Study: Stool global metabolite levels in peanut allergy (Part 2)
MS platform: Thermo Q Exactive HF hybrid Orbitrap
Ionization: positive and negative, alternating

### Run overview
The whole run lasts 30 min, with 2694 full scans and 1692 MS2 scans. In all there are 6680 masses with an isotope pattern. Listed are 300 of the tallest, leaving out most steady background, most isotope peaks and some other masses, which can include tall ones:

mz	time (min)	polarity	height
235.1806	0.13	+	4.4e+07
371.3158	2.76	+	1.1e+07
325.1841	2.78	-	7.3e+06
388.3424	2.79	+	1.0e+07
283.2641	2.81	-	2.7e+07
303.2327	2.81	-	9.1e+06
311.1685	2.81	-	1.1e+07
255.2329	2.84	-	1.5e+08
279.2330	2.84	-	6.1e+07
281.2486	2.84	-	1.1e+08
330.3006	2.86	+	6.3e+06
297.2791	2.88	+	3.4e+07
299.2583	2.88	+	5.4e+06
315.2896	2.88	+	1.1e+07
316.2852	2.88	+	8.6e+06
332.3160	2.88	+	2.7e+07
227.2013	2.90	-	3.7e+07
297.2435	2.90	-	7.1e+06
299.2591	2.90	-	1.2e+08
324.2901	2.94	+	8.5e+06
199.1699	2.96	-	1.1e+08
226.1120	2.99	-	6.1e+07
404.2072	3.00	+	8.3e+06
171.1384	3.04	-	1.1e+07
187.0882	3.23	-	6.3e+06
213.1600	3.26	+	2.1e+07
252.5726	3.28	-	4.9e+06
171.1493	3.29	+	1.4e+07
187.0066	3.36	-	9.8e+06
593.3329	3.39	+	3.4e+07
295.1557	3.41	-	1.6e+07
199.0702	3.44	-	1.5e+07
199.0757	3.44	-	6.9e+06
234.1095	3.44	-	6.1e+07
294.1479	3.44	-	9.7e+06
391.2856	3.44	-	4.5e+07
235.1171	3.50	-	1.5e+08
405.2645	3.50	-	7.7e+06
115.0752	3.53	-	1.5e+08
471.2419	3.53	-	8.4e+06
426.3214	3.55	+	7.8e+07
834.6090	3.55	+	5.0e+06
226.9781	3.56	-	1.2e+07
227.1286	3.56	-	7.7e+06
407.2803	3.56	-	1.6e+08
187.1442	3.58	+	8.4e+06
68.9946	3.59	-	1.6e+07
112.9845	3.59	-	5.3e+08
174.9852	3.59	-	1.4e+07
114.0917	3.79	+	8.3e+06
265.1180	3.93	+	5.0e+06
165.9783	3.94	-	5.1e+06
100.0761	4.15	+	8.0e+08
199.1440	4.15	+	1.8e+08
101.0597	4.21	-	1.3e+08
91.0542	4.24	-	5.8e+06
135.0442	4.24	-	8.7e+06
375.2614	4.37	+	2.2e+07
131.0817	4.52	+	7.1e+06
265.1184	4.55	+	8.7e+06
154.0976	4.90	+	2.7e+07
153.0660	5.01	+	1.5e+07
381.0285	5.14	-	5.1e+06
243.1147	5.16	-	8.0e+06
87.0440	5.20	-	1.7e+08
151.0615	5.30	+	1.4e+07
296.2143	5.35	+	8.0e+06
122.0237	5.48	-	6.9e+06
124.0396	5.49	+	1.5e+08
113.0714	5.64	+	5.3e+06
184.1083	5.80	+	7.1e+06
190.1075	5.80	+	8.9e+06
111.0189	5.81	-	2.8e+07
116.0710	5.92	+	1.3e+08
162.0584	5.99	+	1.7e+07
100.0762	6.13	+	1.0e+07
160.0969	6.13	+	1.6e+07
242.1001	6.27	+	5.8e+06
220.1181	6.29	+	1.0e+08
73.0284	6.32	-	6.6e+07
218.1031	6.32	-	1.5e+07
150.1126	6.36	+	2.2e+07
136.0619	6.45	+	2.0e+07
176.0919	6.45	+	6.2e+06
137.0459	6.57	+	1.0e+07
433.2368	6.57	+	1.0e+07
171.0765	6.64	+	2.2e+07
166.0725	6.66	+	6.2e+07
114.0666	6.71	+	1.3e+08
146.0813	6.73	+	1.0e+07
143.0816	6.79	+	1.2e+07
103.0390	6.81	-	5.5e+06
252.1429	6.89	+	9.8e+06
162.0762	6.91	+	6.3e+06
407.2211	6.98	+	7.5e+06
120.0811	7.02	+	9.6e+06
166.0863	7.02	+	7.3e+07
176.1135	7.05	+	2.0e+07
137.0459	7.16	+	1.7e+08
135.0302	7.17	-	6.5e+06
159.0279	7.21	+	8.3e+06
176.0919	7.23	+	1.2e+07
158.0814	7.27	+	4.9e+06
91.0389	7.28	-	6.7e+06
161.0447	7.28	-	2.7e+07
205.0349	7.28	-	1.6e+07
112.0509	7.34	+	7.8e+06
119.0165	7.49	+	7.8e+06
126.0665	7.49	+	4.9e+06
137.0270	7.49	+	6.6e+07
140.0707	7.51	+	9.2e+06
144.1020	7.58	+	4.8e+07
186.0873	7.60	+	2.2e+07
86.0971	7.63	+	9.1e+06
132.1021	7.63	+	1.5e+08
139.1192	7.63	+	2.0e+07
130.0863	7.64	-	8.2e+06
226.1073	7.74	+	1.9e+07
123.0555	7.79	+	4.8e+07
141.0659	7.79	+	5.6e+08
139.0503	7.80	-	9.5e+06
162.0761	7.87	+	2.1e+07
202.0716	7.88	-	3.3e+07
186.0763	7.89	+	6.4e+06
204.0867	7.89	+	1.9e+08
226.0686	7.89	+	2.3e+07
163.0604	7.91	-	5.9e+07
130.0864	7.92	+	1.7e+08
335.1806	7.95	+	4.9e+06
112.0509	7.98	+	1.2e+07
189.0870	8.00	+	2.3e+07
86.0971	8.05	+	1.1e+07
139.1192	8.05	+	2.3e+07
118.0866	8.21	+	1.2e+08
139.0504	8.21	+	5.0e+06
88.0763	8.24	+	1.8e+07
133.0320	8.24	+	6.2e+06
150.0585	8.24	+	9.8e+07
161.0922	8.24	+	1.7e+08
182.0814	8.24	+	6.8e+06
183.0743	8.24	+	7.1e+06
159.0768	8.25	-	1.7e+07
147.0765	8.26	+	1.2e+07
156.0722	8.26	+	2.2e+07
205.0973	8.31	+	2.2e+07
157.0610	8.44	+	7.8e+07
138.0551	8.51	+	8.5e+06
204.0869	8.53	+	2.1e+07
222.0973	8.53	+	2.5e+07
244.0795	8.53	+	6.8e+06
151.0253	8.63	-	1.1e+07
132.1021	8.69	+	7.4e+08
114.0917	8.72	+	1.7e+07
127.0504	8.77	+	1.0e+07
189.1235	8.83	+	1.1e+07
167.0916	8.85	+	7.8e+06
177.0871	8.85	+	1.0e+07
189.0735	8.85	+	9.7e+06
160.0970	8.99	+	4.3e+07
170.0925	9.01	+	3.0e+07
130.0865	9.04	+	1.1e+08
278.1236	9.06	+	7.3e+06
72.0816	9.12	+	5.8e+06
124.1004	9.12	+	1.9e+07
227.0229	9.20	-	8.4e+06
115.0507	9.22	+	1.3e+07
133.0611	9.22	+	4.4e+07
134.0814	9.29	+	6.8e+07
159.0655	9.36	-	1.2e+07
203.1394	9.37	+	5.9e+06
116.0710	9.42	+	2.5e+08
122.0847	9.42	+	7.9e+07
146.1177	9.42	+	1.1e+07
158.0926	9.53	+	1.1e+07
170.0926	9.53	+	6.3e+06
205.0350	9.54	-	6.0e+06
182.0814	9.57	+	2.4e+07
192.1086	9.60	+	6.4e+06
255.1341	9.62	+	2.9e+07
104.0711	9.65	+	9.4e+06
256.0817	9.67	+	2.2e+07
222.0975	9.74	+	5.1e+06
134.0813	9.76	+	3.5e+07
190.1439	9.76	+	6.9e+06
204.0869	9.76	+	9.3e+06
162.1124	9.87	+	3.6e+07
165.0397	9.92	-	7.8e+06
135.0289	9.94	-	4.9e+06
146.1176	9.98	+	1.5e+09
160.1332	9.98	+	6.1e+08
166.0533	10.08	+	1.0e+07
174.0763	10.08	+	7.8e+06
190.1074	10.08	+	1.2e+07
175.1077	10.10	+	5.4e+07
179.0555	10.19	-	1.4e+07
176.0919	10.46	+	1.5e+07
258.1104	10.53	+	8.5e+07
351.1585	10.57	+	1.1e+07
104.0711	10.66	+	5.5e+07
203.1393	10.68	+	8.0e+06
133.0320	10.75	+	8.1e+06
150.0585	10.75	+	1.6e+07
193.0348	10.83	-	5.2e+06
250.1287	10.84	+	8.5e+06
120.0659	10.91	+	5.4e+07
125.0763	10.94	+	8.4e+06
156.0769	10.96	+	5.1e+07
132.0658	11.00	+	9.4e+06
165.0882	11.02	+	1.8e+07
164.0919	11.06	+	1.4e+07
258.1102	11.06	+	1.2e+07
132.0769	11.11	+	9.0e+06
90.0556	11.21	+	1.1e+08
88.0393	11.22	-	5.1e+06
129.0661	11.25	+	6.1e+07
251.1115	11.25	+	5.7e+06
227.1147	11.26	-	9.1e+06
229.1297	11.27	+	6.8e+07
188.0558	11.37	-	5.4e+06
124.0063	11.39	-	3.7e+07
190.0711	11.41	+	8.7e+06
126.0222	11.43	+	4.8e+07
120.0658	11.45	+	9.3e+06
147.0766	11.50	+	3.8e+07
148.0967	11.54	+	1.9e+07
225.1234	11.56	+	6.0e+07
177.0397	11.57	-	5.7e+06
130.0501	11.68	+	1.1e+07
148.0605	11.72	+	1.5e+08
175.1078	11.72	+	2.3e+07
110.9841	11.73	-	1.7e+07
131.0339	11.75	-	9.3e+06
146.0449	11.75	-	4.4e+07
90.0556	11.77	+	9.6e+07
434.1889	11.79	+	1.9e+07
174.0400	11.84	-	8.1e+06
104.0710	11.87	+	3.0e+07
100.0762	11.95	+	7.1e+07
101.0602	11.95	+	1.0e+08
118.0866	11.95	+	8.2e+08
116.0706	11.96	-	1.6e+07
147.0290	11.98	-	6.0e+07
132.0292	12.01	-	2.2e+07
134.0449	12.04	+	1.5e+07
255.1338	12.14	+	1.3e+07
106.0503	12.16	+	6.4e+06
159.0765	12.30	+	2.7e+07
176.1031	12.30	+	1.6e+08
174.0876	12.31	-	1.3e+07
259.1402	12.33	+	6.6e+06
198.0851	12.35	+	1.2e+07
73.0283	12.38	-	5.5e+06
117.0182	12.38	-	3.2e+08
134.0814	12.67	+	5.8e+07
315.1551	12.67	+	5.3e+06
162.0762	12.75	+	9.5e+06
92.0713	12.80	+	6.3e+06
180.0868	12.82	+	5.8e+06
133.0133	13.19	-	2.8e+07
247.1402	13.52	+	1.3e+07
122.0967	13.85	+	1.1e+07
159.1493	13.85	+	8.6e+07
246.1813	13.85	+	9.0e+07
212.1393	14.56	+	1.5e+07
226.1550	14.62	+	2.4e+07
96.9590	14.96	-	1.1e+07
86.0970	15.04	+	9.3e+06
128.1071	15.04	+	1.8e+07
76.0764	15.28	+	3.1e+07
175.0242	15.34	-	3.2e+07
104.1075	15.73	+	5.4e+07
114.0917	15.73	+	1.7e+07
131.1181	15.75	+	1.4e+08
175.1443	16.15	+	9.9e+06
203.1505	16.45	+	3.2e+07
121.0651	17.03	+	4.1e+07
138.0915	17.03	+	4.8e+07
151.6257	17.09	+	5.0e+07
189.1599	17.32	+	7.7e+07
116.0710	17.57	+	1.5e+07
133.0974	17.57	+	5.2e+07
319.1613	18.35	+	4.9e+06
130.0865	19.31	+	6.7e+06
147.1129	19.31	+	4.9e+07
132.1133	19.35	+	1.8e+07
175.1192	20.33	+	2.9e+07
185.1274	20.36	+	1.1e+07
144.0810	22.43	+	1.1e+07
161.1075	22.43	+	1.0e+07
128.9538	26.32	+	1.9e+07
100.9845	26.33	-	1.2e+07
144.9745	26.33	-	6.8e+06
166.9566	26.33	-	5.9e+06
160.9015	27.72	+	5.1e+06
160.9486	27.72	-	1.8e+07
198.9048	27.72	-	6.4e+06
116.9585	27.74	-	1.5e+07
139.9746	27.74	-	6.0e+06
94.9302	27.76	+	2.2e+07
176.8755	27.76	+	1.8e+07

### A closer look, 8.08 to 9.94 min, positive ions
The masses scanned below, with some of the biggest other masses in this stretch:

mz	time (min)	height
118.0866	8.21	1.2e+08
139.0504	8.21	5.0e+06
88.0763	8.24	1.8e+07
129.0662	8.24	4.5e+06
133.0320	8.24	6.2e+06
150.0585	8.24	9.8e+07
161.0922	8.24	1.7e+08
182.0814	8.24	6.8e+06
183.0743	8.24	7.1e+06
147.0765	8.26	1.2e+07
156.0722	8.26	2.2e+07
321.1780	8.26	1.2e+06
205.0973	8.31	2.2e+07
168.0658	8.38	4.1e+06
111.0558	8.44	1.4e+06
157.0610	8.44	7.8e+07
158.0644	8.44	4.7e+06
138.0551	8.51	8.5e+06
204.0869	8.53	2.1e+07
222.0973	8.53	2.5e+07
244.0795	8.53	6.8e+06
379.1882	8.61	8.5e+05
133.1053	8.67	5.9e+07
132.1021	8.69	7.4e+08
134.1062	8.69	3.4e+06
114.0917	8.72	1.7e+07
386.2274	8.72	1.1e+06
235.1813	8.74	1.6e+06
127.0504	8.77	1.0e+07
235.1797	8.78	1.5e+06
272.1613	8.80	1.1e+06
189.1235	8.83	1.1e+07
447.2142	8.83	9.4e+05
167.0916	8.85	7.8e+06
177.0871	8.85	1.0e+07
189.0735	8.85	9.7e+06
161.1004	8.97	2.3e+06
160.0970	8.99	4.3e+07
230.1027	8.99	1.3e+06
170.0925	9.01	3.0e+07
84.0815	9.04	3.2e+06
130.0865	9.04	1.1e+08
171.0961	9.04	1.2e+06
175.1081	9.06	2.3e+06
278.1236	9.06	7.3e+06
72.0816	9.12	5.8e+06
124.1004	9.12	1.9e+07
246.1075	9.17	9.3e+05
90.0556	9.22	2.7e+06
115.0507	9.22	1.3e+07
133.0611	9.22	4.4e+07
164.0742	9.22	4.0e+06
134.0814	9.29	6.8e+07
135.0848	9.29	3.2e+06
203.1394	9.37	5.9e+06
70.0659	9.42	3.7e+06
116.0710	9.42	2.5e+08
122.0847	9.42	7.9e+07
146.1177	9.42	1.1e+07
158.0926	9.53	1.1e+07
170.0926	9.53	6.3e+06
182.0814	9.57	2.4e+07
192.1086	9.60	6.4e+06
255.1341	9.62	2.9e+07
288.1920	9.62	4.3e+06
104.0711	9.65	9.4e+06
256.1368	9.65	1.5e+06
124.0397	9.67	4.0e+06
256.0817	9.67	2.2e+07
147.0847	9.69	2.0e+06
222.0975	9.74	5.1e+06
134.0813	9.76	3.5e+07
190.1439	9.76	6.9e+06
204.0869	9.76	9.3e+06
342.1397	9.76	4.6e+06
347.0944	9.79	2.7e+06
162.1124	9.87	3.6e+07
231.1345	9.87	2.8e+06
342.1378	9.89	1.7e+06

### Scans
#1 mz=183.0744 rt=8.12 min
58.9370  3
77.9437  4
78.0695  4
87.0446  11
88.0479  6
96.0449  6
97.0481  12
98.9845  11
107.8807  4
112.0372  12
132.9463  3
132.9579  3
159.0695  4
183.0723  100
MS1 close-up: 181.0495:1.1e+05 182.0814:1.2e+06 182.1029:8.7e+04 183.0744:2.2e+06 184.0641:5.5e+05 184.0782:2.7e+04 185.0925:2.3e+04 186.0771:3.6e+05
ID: Fragments with one fitting formula: 87.0446 C4H7O2+. No confident formula. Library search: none.

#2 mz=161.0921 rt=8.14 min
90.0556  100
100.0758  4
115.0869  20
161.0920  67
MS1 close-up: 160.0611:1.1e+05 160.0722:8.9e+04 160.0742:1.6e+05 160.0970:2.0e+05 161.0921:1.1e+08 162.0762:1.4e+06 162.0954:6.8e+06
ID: [M+H]+ of C6H12N2O3; probably alanyl-L-alanine, CC(N)C(=O)NC(C)C(=O)O or a near isomer. Likely class: Carboxylic acids and derivatives.
Annotated peaks: m/z 161.0920 precursor | m/z 115.0869 C5H11N2O+ loss of CH2O2 | m/z 100.0758 C5H10NO+ loss of CH3NO2 | m/z 90.0556 C3H8NO2+ loss of C3H5NO

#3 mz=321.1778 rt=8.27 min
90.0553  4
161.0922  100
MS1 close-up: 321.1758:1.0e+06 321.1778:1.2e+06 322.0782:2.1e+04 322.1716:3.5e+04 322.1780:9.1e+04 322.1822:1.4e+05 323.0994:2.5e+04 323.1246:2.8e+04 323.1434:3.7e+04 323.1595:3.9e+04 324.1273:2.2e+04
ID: Comes out with scan 2, and the two masses fit one molecule, C6H12N2O3, as [M+H]+ there and [2M+H]+ here. Tentatively alanyl-L-alanine, CC(N)C(=O)NC(C)C(=O)O or a related isomer (C6H12N2O3, [2M+H]+). Likely class: Carboxylic acids and derivatives. This ion alone may not settle the call.
Annotated peaks: m/z 161.0922 C6H13N2O3+ | m/z 90.0553 C3H8NO2+

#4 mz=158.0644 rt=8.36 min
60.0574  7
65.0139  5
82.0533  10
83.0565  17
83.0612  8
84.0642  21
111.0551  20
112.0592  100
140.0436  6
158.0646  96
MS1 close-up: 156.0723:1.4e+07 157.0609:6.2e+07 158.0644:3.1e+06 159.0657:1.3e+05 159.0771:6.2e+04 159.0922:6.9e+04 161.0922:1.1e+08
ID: Ion formula C6H9N2O3+; adduct and structure open. What was isolated is the M+1 isotope of that ion.

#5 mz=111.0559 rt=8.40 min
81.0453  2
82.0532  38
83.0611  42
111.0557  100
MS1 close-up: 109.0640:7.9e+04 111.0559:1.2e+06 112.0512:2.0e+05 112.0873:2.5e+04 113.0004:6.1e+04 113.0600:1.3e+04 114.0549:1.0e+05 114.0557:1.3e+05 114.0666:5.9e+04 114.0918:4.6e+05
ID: [M+H]+ of C5H6N2O, probably Imidazole-4-acetaldehyde, O=CCc1c[nH]cn1. Likely class: Azoles.
Annotated peaks: m/z 111.0557 precursor | m/z 83.0611 C4H7N2+ loss of CO | m/z 81.0453 C4H5N2+ loss of CH2O
Ranked candidates for C5H6N2O [M+H]+: Imidazole-4-acetaldehyde, O=CCc1c[nH]cn1 0.82 | not listed 0.18

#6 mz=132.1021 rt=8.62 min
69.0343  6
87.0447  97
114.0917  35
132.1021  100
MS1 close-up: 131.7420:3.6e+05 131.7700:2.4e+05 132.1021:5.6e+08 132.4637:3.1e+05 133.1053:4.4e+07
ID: Tentatively 4-(dimethylamino)butanoic acid, CN(C)CCCC(=O)O or a related isomer (C6H13NO2, [M+H]+).
Annotated peaks: m/z 132.1021 precursor | m/z 114.0917 C6H12NO+ loss of H2O | m/z 87.0447 C4H7O2+ loss of C2H7N | m/z 69.0343 C4H5O+

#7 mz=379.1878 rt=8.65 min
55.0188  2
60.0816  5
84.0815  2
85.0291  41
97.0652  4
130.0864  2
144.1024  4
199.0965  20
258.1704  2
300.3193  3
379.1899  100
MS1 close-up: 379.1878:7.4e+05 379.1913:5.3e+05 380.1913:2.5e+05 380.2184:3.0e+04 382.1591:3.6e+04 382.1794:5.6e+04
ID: Fragments with one fitting formula: 144.1024 C7H14NO2+, 130.0864 C6H12NO2+, 97.0652 C6H9O+, 85.0291 C4H5O2+, 84.0815 C5H10N+. Often a marker: 85.0291 (the acylcarnitine marker); isomers are possible. Ranked ion formulas (unconfirmed): C19H27N2O6+, score 0.11. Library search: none.

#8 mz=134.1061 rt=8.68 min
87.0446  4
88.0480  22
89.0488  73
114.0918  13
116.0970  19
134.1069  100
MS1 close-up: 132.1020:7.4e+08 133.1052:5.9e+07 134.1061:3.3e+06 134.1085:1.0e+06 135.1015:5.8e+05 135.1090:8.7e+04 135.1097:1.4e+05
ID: Neutral losses: C2H7N to 89.0488. No confident formula. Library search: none.

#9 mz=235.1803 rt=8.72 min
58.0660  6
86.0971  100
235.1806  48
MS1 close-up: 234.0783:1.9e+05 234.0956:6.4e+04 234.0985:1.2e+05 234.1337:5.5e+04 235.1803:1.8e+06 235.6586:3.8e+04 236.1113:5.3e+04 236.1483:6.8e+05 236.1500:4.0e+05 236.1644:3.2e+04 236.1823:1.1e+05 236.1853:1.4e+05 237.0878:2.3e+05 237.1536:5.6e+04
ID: C14H23N2O+; most likely C14H22N2O as [M+H]+. No structure assigned.
Annotated peaks: m/z 235.1806 precursor | m/z 86.0971 C5H12N+ | m/z 58.0660 C3H8N+

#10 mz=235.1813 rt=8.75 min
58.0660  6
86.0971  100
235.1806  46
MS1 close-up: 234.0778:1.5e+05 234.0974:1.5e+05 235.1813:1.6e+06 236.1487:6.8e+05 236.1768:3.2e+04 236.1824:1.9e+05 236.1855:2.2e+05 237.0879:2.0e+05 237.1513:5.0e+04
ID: C14H23N2O+; most likely C14H22N2O as [M+H]+. No structure assigned.
Annotated peaks: m/z 235.1806 precursor | m/z 86.0971 C5H12N+ | m/z 58.0660 C3H8N+

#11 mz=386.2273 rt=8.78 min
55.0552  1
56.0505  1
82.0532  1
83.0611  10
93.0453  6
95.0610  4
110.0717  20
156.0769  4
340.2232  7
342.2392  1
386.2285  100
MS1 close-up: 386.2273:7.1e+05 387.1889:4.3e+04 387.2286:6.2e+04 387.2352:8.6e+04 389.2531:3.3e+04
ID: Ion formula probably C18H32N3O6+. Likely class: Carboxylic acids and derivatives.
Annotated peaks: m/z 386.2285 precursor | m/z 342.2392 C17H32N3O4+ loss of CO2 | m/z 340.2232 C17H30N3O4+ loss of CH2O2 | m/z 156.0769 C6H10N3O2+ | m/z 110.0717 C5H8N3+ | m/z 95.0610 C5H7N2+ | m/z 93.0453 C5H5N2+ | m/z 83.0611 C4H7N2+ | m/z 56.0505 C3H6N+ | m/z 55.0552 C4H7+

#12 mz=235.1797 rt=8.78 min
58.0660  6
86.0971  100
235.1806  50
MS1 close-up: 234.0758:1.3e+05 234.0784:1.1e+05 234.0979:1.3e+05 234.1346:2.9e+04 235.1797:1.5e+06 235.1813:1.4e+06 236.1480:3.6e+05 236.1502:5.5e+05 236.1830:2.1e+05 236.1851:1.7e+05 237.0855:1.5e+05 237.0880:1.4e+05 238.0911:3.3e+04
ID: C14H23N2O+; most likely C14H22N2O as [M+H]+. No structure assigned.
Annotated peaks: m/z 235.1806 precursor | m/z 86.0971 C5H12N+ | m/z 58.0660 C3H8N+

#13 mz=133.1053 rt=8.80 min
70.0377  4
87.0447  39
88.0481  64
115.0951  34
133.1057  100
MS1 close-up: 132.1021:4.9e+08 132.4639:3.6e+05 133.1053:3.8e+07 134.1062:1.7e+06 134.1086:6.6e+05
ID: Neutral losses: H2O to 115.0951, C2H7N to 88.0481. No confident formula. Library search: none.

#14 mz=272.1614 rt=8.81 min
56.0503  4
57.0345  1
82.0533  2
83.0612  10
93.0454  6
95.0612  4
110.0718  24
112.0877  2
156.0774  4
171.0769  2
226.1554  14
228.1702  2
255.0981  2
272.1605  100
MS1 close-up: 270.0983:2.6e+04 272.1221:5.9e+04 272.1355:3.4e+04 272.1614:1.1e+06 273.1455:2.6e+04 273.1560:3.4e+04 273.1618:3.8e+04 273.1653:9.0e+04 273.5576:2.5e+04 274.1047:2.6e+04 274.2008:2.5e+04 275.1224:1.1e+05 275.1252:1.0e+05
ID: Level 3: related to the [M+H]+ ion of a known compound, CCCC(C)NC(Cc1cnc[nH]1)C(=O)O, with +CH2O2 (+46.0055 Da). Ion C12H22N3O4+, neutral C12H21N3O4. Treat the relationship as a lead only.
Annotated peaks: m/z 272.1605 precursor | m/z 228.1702 C11H22N3O2+ loss of CO2 | m/z 226.1554 C11H20N3O2+ loss of CH2O2 | m/z 156.0774 C6H10N3O2+ | m/z 112.0877 C5H10N3+ | m/z 110.0718 C5H8N3+ | m/z 95.0612 C5H7N2+ | m/z 93.0454 C5H5N2+ | m/z 83.0612 C4H7N2+

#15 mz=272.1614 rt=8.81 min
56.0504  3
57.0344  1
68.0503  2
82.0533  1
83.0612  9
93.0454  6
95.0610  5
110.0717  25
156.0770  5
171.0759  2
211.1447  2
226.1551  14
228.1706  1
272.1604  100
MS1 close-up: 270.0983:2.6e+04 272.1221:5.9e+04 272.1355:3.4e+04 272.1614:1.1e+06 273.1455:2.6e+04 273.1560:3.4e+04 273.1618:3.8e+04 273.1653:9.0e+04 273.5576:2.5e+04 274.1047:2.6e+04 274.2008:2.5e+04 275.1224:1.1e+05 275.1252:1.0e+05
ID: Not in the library, but it fragments like a known compound (CCCC(C)NC(Cc1cnc[nH]1)C(=O)O) offset by +46.0055 = +CH2O2. Formula C12H21N3O4, [M+H]+. The scaffold is a hypothesis.
Annotated peaks: m/z 272.1604 precursor | m/z 228.1706 C11H22N3O2+ loss of CO2 | m/z 226.1551 C11H20N3O2+ loss of CH2O2 | m/z 156.0770 C6H10N3O2+ | m/z 110.0717 C5H8N3+ | m/z 95.0610 C5H7N2+ | m/z 93.0454 C5H5N2+ | m/z 83.0612 C4H7N2+

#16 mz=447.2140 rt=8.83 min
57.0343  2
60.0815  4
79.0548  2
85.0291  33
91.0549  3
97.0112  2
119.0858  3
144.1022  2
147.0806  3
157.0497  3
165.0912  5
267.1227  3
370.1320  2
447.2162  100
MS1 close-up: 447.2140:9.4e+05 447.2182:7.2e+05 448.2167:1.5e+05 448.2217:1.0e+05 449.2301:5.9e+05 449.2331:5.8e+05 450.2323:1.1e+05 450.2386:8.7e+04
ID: Fragments with one fitting formula: 144.1022 C7H14NO2+, 119.0858 C9H11+, 91.0549 C7H7+, 85.0291 C4H5O2+, 79.0548 C6H7+, 60.0815 C3H10N+, 57.0343 C3H5O+. Often a marker: 85.0291 (the acylcarnitine marker); isomers are possible. No confident formula. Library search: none.

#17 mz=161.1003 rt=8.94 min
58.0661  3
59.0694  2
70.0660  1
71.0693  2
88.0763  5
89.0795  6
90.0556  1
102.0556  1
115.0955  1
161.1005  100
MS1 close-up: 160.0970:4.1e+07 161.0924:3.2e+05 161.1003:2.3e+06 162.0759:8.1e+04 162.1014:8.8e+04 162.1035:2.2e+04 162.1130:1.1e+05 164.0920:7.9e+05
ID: Ion formula C7H14NO3+; adduct and structure open. What was isolated is the M+1 isotope of that ion.

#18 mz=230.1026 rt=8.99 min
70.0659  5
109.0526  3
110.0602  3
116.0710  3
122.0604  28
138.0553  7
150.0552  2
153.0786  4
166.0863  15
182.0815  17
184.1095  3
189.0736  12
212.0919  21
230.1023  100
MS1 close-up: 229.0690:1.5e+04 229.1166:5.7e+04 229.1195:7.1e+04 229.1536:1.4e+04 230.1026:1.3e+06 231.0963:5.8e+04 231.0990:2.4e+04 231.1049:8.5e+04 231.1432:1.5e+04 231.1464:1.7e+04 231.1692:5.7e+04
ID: Ion formula C10H16NO5+; adduct and structure open.
Annotated peaks: m/z 230.1023 precursor | m/z 212.0919 C10H14NO4+ loss of H2O | m/z 182.0815 C9H12NO3+ loss of CH4O2 | m/z 166.0863 C9H12NO2+ loss of CH2O2 + H2O | m/z 153.0786 C8H11NO2+• | m/z 150.0552 C8H8NO2+ | m/z 138.0553 C7H8NO2+ loss of C3H8O3 | m/z 122.0604 C7H8NO+ | m/z 116.0710 C5H10NO2+ | m/z 110.0602 C6H8NO+ | m/z 109.0526 C6H7NO+• | m/z 70.0659 C4H8N+

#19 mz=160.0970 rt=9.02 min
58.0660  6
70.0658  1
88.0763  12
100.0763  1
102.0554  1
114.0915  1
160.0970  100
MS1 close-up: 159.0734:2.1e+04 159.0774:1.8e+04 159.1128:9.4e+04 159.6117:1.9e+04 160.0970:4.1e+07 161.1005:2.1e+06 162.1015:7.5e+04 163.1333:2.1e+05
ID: Tentatively Betonicine, C[N+]1(C)CC(O)CC1C(=O)[O-] (C7H13NO3, [M+H]+).
Annotated peaks: m/z 160.0970 precursor | m/z 114.0915 C6H12NO+ loss of CH2O2 | m/z 102.0554 C4H8NO2+ loss of C3H6O | m/z 100.0763 C5H10NO+ loss of C2H4O2 | m/z 88.0763 C4H10NO+ loss of C3H4O2 | m/z 70.0658 C4H8N+ loss of C3H6O3 | m/z 58.0660 C3H8N+
Ranked candidates for C7H13NO3 [M+H]+: Betonicine, C[N+]1(C)CC(O)CC1C(=O)[O-] 0.69 | not listed 0.31

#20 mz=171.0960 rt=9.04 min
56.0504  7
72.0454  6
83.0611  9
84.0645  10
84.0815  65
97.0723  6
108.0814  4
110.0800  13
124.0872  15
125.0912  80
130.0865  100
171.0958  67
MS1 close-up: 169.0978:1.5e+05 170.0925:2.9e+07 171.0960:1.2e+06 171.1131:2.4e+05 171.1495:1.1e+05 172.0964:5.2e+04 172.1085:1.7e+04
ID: [M+H]+ of C7H11N3O2, probably 1-Methyl-L-histidine, Cn1cnc(CC(N)C(=O)O)c1. Likely class: Carboxylic acids and derivatives. What was isolated is the M+1 isotope of that ion.

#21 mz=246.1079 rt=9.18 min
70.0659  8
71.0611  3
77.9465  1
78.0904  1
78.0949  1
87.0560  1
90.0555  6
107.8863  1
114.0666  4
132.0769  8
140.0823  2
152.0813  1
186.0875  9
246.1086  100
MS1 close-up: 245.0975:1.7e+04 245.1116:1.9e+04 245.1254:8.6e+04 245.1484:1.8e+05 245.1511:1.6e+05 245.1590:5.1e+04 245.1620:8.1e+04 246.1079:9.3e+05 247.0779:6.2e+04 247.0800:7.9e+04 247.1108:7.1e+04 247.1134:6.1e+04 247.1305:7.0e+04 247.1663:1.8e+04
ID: Ion formula probably C9H16N3O5+.
Annotated peaks: m/z 246.1086 precursor | m/z 186.0875 C7H12N3O3+ loss of C2H4O2 | m/z 152.0813 C7H10N3O+ loss of C2H6O4 | m/z 140.0823 C6H10N3O+ | m/z 132.0769 C4H10N3O2+ | m/z 114.0666 C4H8N3O+ | m/z 90.0555 C3H8NO2+ | m/z 87.0560 C3H7N2O+ | m/z 71.0611 C3H7N2+ | m/z 70.0659 C4H8N+
Ranked candidates for C9H15N3O5 [M+H]+: CN(CC(=O)O)C(=N)NCCCC(=O)C(=O)O (in silico) 0.18 | not listed 0.82

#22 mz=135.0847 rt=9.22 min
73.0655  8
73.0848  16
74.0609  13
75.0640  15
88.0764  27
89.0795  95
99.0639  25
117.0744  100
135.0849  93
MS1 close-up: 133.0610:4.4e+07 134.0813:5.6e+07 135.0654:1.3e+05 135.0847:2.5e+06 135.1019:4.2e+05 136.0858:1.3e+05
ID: Neutral losses: H2O to 117.0744, 2 H2O to 99.0639, CH2O2 to 89.0795, C2H4O2 to 75.0640. Fragments with one fitting formula: 73.0655 C4H9O+. No confident formula. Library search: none.

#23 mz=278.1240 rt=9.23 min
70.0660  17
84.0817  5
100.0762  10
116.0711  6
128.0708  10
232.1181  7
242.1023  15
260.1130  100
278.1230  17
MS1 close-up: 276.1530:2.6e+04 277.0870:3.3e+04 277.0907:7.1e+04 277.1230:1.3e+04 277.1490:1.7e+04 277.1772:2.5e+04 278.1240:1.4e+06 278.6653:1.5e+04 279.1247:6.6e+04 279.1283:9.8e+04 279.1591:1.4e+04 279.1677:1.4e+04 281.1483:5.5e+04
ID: C11H20NO7+; most likely C11H19NO7 as [M+H]+. No structure assigned. Likely class: Carboxylic acids and derivatives.
Annotated peaks: m/z 278.1230 precursor | m/z 260.1130 C11H18NO6+ loss of H2O | m/z 242.1023 C11H16NO5+ loss of 2 H2O | m/z 232.1181 C10H18NO5+ loss of CH2O2 | m/z 128.0708 C6H10NO2+ | m/z 116.0711 C5H10NO2+ | m/z 100.0762 C5H10NO+ | m/z 84.0817 C5H10N+ | m/z 70.0660 C4H8N+
Ranked candidates for C11H19NO7 [M+H]+: N-(1-Deoxy-1-fructosyl)proline, O=C(O)C1CCCN1CC1(O)OC(CO)C(O)C1O 0.27 | O=C(O)C1CCCN1CC1(O)OCC(O)C(O)C1O 0.16 | O=C(OCC1OC(O)C(O)C(O)C1O)C1CCCN1 0.04 | O=CC(O)C(O)C(O)C(O)CN1CCCC1C(=O)O (in silico) 0.04 | not listed 0.49

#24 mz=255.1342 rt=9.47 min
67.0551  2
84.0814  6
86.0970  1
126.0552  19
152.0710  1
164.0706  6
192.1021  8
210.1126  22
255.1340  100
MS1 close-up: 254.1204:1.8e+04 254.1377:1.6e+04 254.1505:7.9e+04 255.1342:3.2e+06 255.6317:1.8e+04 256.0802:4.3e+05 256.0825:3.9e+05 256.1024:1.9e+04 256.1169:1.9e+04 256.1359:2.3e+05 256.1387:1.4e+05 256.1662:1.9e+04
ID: Ion formula C12H19N2O4+; adduct and structure open. Likely class: Carboxylic acids and derivatives.
Annotated peaks: m/z 255.1340 precursor | m/z 210.1126 C11H16NO3+ loss of CH3NO | m/z 192.1021 C11H14NO2+ loss of CH5NO2 | m/z 164.0706 C9H10NO2+ loss of C3H9NO2 | m/z 152.0710 C8H10NO2+ | m/z 126.0552 C6H8NO2+ | m/z 86.0970 C5H12N+ | m/z 84.0814 C5H10N+ | m/z 67.0551 C5H7+

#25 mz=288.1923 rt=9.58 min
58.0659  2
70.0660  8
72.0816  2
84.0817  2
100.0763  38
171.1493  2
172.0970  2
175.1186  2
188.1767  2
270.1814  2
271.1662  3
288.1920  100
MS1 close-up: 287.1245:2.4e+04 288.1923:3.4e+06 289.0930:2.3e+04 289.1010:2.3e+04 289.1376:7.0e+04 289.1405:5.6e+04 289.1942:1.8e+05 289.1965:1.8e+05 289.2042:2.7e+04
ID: Tentatively N1-acetyl,N8-succinylspermidine, CC(=O)NCCCNCCCCNC(=O)CCC(=O)O (C13H25N3O4, [M+H]+).
Annotated peaks: m/z 288.1920 precursor | m/z 271.1662 C13H23N2O4+ loss of NH3 | m/z 270.1814 C13H24N3O3+ loss of H2O | m/z 188.1767 C9H22N3O+ | m/z 172.0970 C8H14NO3+ | m/z 171.1493 C9H19N2O+ | m/z 100.0763 C5H10NO+ | m/z 84.0817 C5H10N+ | m/z 72.0816 C4H10N+ | m/z 70.0660 C4H8N+ | m/z 58.0659 C3H8N+
Ranked candidates for C13H25N3O4 [M+H]+: N1-acetyl,N8-succinylspermidine, CC(=O)NCCCNCCCCNC(=O)CCC(=O)O 0.63 | not listed 0.37

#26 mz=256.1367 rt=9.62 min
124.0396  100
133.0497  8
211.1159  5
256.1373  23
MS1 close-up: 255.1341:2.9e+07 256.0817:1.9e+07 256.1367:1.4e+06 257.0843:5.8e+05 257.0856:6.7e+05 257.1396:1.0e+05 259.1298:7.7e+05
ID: Ranked ion formulas (unconfirmed): C13H22NO2S+, score 0.87. If C13H22NO2S+: assigned product ions: 211.1159 C12H19OS+, 124.0396 C6H6NO2+. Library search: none. The spectrum may be mixed.

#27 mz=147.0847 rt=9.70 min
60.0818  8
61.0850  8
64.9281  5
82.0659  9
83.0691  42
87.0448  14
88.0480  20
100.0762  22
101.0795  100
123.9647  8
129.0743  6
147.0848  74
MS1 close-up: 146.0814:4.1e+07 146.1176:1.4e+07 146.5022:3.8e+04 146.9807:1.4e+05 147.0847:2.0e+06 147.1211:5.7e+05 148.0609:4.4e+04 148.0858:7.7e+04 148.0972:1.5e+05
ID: Ion formula C6H12NO3+; adduct and structure open. What was isolated is the M+1 isotope of that ion.

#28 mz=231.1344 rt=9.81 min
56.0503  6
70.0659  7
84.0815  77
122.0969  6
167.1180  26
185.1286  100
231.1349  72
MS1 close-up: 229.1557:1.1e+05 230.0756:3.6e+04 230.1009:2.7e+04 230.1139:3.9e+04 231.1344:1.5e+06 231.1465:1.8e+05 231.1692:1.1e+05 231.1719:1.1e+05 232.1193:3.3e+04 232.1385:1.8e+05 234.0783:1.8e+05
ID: C10H19N2O4+; most likely C10H18N2O4 as [M+H]+. No structure assigned. Likely class: Carboxylic acids and derivatives.
Annotated peaks: m/z 231.1349 precursor | m/z 185.1286 C9H17N2O2+ loss of CH2O2 | m/z 167.1180 C9H15N2O+ loss of CH2O2 + H2O | m/z 122.0969 C8H12N+ | m/z 84.0815 C5H10N+ | m/z 70.0659 C4H8N+ | m/z 56.0503 C3H6N+

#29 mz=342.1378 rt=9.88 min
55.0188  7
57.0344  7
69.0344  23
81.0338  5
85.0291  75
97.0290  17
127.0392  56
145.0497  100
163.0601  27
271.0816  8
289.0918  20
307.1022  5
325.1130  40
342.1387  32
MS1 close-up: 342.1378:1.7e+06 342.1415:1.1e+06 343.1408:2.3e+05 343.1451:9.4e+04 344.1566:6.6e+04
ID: C12H24NO10+; most likely C12H20O10 as [M+NH4]+. No structure assigned.
Annotated peaks: m/z 342.1387 precursor | m/z 325.1130 C12H21O10+ loss of NH3 | m/z 307.1022 C12H19O9+ loss of H2O + NH3 | m/z 289.0918 C12H17O8+ loss of 2 H2O + NH3 | m/z 271.0816 C12H15O7+ | m/z 163.0601 C6H11O5+ | m/z 145.0497 C6H9O4+ | m/z 127.0392 C6H7O3+ | m/z 97.0290 C5H5O2+ | m/z 85.0291 C4H5O2+ | m/z 81.0338 C5H5O+ | m/z 69.0344 C4H5O+ | m/z 57.0344 C3H5O+ | m/z 55.0188 C3H3O+
Ranked candidates for C12H20O10 [M+NH4]+: bis-fructose 2',1:2,1'-dianhydride, OCC1OC2(COC3(CO2)OC(CO)C(O)C3O)C(O)C1O 0.11 | OCC1OC(O)C(O)C(O)C1OC1OC2COC(C2O)C1O 0.10 | OCC1OC2OCC3(OCC(O)C(O)C3O)OC2C(O)C1O 0.10 | OCC1OC2OC3C(OC(CO)C(O)C3O)OC2C(O)C1O 0.10 | OCC1OC2OCC3(OC(CO)C(O)C3O)OC2C(O)C1O 0.09 | not listed 0.50

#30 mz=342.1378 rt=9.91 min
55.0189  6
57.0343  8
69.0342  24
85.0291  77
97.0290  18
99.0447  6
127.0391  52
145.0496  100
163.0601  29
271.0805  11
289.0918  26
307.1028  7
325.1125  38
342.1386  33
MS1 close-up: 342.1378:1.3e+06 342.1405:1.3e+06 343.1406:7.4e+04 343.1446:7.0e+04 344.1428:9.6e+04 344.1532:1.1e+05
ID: C12H24NO10+; most likely C12H20O10 as [M+NH4]+. No structure assigned.
Annotated peaks: m/z 342.1386 precursor | m/z 325.1125 C12H21O10+ loss of NH3 | m/z 307.1028 C12H19O9+ loss of H2O + NH3 | m/z 289.0918 C12H17O8+ loss of 2 H2O + NH3 | m/z 163.0601 C6H11O5+ | m/z 145.0496 C6H9O4+ | m/z 127.0391 C6H7O3+ | m/z 99.0447 C5H7O2+ | m/z 97.0290 C5H5O2+ | m/z 85.0291 C4H5O2+ | m/z 69.0342 C4H5O+ | m/z 57.0343 C3H5O+ | m/z 55.0189 C3H3O+
Ranked candidates for C12H20O10 [M+NH4]+: bis-fructose 2',1:2,1'-dianhydride, OCC1OC2(COC3(CO2)OC(CO)C(O)C3O)C(O)C1O 0.11 | OCC1OC(O)C(O)C(O)C1OC1OC2COC(C2O)C1O 0.10 | OCC1OC2OCC3(OCC(O)C(O)C3O)OC2C(O)C1O 0.10 | OCC1OC2OC3C(OC(CO)C(O)C3O)OC2C(O)C1O 0.10 | OCC1OC2OCC3(OC(CO)C(O)C3O)OC2C(O)C1O 0.09 | not listed 0.50

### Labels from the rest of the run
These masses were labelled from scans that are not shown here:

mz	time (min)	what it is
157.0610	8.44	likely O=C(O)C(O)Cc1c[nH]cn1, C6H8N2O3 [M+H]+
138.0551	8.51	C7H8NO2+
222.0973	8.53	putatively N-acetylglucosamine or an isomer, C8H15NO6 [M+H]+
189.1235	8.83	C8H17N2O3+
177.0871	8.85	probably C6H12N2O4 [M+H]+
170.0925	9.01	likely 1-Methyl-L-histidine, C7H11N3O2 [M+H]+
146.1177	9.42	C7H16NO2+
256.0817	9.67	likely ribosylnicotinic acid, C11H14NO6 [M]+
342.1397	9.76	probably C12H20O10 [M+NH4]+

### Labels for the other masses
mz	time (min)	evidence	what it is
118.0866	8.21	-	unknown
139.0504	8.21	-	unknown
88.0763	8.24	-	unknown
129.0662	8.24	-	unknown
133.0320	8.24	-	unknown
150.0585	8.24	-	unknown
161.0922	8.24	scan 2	likely alanyl-L-alanine or an isomer, C6H12N2O3 [M+H]+
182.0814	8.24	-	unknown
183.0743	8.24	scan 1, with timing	probably [M+Na]+ of the molecule that gives 161.0922 (likely alanyl-L-alanine or an isomer)
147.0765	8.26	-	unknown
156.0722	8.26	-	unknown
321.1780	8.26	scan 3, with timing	probably [2M+H]+ of the molecule that gives 161.0922 (likely alanyl-L-alanine or an isomer)
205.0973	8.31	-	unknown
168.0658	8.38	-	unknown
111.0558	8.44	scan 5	likely Imidazole-4-acetaldehyde, C5H6N2O [M+H]+
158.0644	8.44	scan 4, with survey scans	probably an isotope peak of 157.0610
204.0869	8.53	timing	probably [M+H-H2O]+ of the molecule that gives 222.0973 (putatively N-acetylglucosamine or an isomer)
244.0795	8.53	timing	probably [M+Na]+ of the molecule that gives 222.0973 (putatively N-acetylglucosamine or an isomer)
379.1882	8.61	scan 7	unknown
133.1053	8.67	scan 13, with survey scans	probably an isotope peak of 132.1021
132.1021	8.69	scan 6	tentatively 4-(dimethylamino)butanoic acid or an isomer, C6H13NO2 [M+H]+
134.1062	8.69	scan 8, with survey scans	probably an isotope peak of 132.1021
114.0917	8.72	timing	probably [M+H-H2O]+ of the molecule that gives 132.1021 (tentatively 4-(dimethylamino)butanoic acid or an isomer)
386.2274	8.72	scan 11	tentatively C18H32N3O6+
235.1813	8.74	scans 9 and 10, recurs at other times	probably C14H22N2O [M+H]+ (perhaps background, or a peak's tail)
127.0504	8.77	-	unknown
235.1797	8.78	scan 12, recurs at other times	probably C14H22N2O [M+H]+ (perhaps background, or a peak's tail)
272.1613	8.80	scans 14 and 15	probably C12H21N3O4 [M+H]+
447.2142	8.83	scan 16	unknown
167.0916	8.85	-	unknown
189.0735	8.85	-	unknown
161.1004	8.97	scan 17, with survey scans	probably an isotope peak of 160.0970
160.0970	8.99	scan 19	tentatively Betonicine, C7H13NO3 [M+H]+
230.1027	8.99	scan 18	C10H16NO5+
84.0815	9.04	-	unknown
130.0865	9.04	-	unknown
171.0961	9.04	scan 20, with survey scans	probably an isotope peak of 170.0925
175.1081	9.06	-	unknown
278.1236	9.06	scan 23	probably C11H19NO7 [M+H]+
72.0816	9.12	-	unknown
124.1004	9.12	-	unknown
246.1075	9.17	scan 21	tentatively C9H16N3O5+
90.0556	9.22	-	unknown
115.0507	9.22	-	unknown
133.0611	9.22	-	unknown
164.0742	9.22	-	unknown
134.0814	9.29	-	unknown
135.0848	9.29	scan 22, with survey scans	probably an isotope peak of 134.0814
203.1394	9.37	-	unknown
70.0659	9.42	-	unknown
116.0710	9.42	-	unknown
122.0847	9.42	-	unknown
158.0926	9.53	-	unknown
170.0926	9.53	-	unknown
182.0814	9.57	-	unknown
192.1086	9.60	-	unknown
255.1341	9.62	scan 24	C12H19N2O4+
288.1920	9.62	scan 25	tentatively N1-acetyl,N8-succinylspermidine, C13H25N3O4 [M+H]+
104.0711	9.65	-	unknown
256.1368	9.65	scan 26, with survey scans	probably an isotope peak of 255.1341
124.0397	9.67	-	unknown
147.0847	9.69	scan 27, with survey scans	probably an isotope peak of 146.0815
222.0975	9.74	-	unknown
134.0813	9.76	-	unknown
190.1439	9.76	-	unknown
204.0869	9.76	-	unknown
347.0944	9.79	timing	probably [M+Na]+ of the molecule that gives 342.1397 (C12H20O10)
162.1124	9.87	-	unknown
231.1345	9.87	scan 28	probably C10H18N2O4 [M+H]+
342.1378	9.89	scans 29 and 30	probably C12H20O10 [M+NH4]+

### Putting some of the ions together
- At 8.24 min, 3 masses probably come from one molecule, likely alanyl-L-alanine or an isomer (C6H12N2O3): 161.0922 [M+H]+, 183.0743 [M+Na]+ and 321.1780 [2M+H]+.
- At 8.53 min, 3 masses probably come from one molecule, putatively N-acetylglucosamine or an isomer (C8H15NO6): 222.0973 [M+H]+, 244.0795 [M+Na]+ and 204.0869 [M+H-H2O]+.
- At 8.69 min, 2 masses probably come from one molecule, tentatively 4-(dimethylamino)butanoic acid or an isomer (C6H13NO2): 132.1021 [M+H]+ and 114.0917 [M+H-H2O]+.
- At 9.76 min, 2 masses probably come from one molecule, C12H20O10: 342.1397 [M+NH4]+ and 347.0944 [M+Na]+.